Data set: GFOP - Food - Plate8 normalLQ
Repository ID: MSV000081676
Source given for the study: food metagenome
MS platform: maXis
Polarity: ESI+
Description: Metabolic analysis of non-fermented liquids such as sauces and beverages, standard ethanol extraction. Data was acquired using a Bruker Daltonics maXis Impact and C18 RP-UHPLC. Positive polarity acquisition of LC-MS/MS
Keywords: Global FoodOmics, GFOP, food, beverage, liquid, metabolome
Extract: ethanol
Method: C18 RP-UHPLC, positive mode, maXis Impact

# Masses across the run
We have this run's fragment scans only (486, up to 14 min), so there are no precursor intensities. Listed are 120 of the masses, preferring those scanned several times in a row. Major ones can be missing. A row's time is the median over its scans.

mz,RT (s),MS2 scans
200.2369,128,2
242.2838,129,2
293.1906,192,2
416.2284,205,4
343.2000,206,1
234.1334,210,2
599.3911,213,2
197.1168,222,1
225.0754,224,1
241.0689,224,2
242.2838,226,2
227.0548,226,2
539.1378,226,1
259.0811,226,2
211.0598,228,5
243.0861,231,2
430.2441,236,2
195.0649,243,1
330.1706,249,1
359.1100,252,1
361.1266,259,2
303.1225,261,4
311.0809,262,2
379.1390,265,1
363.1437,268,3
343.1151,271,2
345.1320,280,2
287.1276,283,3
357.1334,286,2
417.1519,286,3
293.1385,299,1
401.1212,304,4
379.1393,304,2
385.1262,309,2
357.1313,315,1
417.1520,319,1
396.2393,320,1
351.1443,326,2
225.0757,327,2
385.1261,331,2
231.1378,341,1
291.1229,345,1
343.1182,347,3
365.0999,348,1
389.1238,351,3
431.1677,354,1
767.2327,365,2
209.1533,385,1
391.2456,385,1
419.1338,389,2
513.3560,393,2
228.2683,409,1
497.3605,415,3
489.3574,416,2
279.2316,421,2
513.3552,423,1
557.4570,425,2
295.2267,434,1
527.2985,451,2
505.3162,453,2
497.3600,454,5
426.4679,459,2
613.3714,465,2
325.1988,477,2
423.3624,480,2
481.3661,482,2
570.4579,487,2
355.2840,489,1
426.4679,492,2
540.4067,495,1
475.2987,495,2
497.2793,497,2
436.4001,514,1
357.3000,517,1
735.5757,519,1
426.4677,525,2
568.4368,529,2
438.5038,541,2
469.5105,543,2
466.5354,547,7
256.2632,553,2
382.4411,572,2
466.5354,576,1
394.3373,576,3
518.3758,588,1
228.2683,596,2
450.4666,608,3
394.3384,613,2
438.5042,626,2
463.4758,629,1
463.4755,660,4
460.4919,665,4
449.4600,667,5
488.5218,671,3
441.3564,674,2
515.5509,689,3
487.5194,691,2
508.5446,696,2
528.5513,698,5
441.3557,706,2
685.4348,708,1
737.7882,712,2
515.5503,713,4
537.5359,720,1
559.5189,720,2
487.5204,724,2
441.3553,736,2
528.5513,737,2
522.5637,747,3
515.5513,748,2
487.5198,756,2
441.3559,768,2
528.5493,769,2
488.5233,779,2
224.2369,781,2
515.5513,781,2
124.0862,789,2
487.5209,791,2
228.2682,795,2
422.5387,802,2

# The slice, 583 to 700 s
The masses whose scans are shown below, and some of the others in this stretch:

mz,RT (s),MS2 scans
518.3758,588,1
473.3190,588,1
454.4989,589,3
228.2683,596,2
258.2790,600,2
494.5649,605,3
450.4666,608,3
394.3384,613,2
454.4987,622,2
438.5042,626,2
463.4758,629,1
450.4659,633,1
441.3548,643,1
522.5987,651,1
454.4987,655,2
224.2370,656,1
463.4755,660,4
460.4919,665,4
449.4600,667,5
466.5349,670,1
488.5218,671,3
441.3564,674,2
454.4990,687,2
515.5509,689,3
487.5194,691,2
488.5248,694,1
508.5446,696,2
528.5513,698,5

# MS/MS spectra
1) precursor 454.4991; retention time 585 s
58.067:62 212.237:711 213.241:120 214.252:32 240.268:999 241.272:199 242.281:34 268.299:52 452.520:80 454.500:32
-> Ion formula probably C30H64NO+. Confidence 0.80.
Peak assignments: m/z 212.237 C14H30N+; m/z 240.268 C16H34N+; m/z 268.299 C18H38N+; m/z 454.500 precursor

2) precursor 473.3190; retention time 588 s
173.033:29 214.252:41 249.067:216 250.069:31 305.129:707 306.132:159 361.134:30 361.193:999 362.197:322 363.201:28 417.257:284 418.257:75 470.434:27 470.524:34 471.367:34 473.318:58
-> Ion C29H46O3P+, likely [M+H]+ of C29H45O3P; structure open. Confidence 0.94. Likely class: Benzene and substituted derivatives.
Candidates for C29H45O3P [M+H]+, with the chance of each: CC(C)(C)c1ccc(OP(C)(=O)Oc2ccc(C(C)(C)C)cc2C(C)(C)C)c(C(C)(C)C)c1 (0.25); bis(2,4-ditert-butylphenyl) methyl phosphite, COP(Oc1ccc(C(C)(C)C)cc1C(C)(C)C)Oc1ccc(C(C)(C)C)cc1C(C)(C)C (0.14); Cc1cc(C(C)(C)C)c(OP(O)Oc2ccc(C(C)(C)C)cc2C(C)(C)C)c(C(C)(C)C)c1 (0.11); none of these (0.50)
Peak assignments: m/z 249.067 C13H14O3P+; m/z 305.129 C17H22O3P+; m/z 361.193 C21H30O3P+; m/z 473.318 precursor

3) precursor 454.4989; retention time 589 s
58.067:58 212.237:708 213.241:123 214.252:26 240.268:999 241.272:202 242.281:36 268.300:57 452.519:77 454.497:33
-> Ion formula probably C30H64NO+. Confidence 0.80.
Peak assignments: m/z 212.237 C14H30N+; m/z 240.268 C16H34N+; m/z 268.300 C18H38N+; m/z 454.497 precursor

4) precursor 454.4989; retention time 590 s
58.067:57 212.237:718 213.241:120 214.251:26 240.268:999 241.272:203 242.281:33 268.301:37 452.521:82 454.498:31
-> Ion formula probably C30H64NO+. Confidence 0.80.
Peak assignments: m/z 212.237 C14H30N+; m/z 240.268 C16H34N+; m/z 454.498 precursor

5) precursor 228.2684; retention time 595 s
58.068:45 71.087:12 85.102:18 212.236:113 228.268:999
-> Ion formula C15H34N+; adduct and structure open. Confidence 0.99. Likely class: Organonitrogen compounds.
Peak assignments: m/z 212.236 C14H30N+ (loss of CH4); m/z 228.268 precursor

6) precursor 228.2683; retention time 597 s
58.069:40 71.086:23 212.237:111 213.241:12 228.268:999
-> Ion formula C15H34N+; adduct and structure open. Confidence 0.99. Likely class: Organonitrogen compounds.
Peak assignments: m/z 71.086 C5H11+; m/z 212.237 C14H30N+ (loss of CH4); m/z 228.268 precursor

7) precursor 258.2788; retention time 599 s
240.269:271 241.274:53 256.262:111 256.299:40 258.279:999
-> Ion formula C16H36NO+; adduct and structure open.

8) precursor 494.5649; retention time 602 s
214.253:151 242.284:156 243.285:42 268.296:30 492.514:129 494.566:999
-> Ion formula probably C34H72N+.

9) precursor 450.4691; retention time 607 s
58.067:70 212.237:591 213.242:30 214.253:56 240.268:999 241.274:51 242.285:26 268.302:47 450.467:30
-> Ion formula probably C30H60NO+. Confidence 0.72.
Peak assignments: m/z 212.237 C14H30N+; m/z 240.268 C16H34N+; m/z 450.467 precursor

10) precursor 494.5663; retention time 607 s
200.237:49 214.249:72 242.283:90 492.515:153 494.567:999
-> Ion formula probably C34H72N+.

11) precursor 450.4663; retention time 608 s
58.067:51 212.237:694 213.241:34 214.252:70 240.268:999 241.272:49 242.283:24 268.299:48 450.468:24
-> Ion formula probably C30H60NO+. Confidence 0.72.
Peak assignments: m/z 212.237 C14H30N+; m/z 214.252 C14H32N+; m/z 240.268 C16H34N+; m/z 268.299 C18H38N+; m/z 450.468 precursor

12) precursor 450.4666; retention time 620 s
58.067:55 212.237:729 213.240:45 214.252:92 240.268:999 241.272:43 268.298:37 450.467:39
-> Ion formula probably C30H60NO+. Confidence 0.72.
Peak assignments: m/z 212.237 C14H30N+; m/z 214.252 C14H32N+; m/z 240.268 C16H34N+; m/z 450.467 precursor

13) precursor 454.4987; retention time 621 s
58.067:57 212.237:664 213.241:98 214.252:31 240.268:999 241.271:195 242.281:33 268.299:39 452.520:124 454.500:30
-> Ion formula probably C30H64NO+. Confidence 0.80.
Peak assignments: m/z 212.237 C14H30N+; m/z 240.268 C16H34N+; m/z 454.500 precursor

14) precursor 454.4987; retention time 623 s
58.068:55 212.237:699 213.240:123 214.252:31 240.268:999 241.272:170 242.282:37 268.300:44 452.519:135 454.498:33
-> Ion formula probably C30H64NO+. Confidence 0.80.
Peak assignments: m/z 212.237 C14H30N+; m/z 240.268 C16H34N+; m/z 268.300 C18H38N+; m/z 454.498 precursor

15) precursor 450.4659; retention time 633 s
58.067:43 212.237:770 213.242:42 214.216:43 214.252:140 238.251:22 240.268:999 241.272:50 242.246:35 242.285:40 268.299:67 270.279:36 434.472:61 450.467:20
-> Ion formula probably C30H60NO+. Confidence 0.72.
Peak assignments: m/z 212.237 C14H30N+; m/z 214.216 C13H28NO+; m/z 214.252 C14H32N+; m/z 240.268 C16H34N+; m/z 268.299 C18H38N+; m/z 450.467 precursor

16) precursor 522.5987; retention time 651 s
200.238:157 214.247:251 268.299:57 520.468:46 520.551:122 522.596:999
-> Ion formula C36H76N+; adduct and structure open. This scan alone may not settle the call.

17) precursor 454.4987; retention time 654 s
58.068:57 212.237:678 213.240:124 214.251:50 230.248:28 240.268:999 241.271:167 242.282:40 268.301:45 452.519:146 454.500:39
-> Ion formula probably C30H64NO+. Confidence 0.80.
Peak assignments: m/z 212.237 C14H30N+; m/z 240.268 C16H34N+; m/z 242.282 C16H36N+; m/z 454.500 precursor

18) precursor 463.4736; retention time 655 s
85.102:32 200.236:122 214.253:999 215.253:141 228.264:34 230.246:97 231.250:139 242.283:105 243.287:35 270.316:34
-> Candidate ion formulas, none certain: C29H59N4+, score 0.21. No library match.

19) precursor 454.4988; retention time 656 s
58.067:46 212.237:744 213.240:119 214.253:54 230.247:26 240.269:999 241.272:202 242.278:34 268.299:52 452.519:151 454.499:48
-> Ion formula probably C30H64NO+. Confidence 0.80.
Peak assignments: m/z 212.237 C14H30N+; m/z 240.269 C16H34N+; m/z 268.299 C18H38N+; m/z 454.499 precursor

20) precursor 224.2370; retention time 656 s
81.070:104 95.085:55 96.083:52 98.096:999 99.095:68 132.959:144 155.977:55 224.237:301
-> Ion formula C15H30N+; adduct and structure open. Confidence 0.99.
Peak assignments: m/z 81.070 C6H9+; m/z 95.085 C7H11+; m/z 98.096 C6H12N+; m/z 224.237 precursor

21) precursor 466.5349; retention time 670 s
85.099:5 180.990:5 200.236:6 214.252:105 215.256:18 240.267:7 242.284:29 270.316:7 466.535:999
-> Ion C32H68N+, likely [M]+ of C32H68N; structure open. Confidence 0.71. Likely class: Organonitrogen compounds.
Candidates for C32H68N [M]+, with the chance of each: dodecyl-dimethyl-octadecylazanium, CCCCCCCCCCCCCCCCCC[N+](C)(C)CCCCCCCCCCCC (0.13); none of these (0.87)
Peak assignments: m/z 200.236 C13H30N+; m/z 214.252 C14H32N+; m/z 240.267 C16H34N+; m/z 242.284 C16H36N+; m/z 466.535 precursor

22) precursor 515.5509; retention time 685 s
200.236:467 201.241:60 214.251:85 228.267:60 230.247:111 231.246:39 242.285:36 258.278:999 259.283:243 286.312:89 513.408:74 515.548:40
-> Ion formula probably C32H71N2O2+. Confidence 0.66.
Peak assignments: m/z 200.236 C13H30N+; m/z 228.267 C15H34N+; m/z 230.247 C14H32NO+; m/z 258.278 C16H36NO+; m/z 515.548 precursor

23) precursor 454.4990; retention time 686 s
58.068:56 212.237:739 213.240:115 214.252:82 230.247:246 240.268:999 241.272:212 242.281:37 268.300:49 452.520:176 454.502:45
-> Ion formula probably C30H64NO+. Confidence 0.80.
Peak assignments: m/z 212.237 C14H30N+; m/z 214.252 C14H32N+; m/z 230.247 C14H32NO+; m/z 240.268 C16H34N+

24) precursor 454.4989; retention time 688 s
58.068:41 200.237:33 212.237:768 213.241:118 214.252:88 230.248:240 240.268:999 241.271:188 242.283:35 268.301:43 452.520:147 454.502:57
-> Ion formula probably C30H64NO+. Confidence 0.80.
Peak assignments: m/z 212.237 C14H30N+; m/z 214.252 C14H32N+; m/z 240.268 C16H34N+

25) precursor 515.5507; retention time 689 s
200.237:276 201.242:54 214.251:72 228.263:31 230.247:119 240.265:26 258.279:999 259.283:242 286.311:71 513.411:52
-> Ion formula probably C32H71N2O2+. Confidence 0.66.
Peak assignments: m/z 200.237 C13H30N+; m/z 214.251 C14H32N+; m/z 230.247 C14H32NO+; m/z 258.279 C16H36NO+

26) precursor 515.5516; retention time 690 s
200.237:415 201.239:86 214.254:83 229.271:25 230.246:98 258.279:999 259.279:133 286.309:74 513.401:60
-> Ion formula probably C32H71N2O2+. Confidence 0.66.
Peak assignments: m/z 200.237 C13H30N+; m/z 230.246 C14H32NO+; m/z 258.279 C16H36NO+; m/z 286.309 C18H40NO+

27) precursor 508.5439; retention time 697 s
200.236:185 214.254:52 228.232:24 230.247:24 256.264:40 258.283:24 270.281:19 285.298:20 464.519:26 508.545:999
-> Candidate ion formulas, none certain: C34H70NO+, score 0.60. If right, neutral C34H69NO, [M+H]+. Under C34H70NO+: assigned ions: 464.519 C32H66N+, 230.247 C14H32NO+, 228.232 C14H30NO+, 200.236 C13H30N+. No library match.

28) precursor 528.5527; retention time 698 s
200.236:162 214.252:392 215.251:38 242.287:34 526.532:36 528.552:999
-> Candidate ion formulas, none certain: C37H70N+, score 0.16. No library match.

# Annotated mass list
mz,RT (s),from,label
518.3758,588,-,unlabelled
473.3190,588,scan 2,probably C29H45O3P [M+H]+
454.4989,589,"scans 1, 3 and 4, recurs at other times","tentatively C30H64NO+ (perhaps background, or a peak's tail)"
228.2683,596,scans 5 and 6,C15H34N+
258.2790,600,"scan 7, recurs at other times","probably C16H36NO+ (perhaps background, or a peak's tail)"
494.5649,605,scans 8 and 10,tentatively C34H72N+
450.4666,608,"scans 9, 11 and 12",tentatively C30H60NO+
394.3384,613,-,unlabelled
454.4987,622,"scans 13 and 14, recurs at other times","tentatively C30H64NO+ (perhaps background, or a peak's tail)"
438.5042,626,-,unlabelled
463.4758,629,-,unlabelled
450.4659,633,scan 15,tentatively C30H60NO+
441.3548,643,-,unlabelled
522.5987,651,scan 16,probably C36H76N+
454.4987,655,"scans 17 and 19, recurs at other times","tentatively C30H64NO+ (perhaps background, or a peak's tail)"
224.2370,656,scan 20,C15H30N+
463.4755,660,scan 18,unlabelled
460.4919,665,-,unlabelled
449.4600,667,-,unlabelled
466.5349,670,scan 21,probably C32H68N [M]+
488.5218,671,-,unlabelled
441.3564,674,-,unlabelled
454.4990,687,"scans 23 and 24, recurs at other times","tentatively C30H64NO+ (perhaps background, or a peak's tail)"
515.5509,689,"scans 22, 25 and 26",tentatively C32H71N2O2+
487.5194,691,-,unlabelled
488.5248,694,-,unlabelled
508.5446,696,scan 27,unlabelled
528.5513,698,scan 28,unlabelled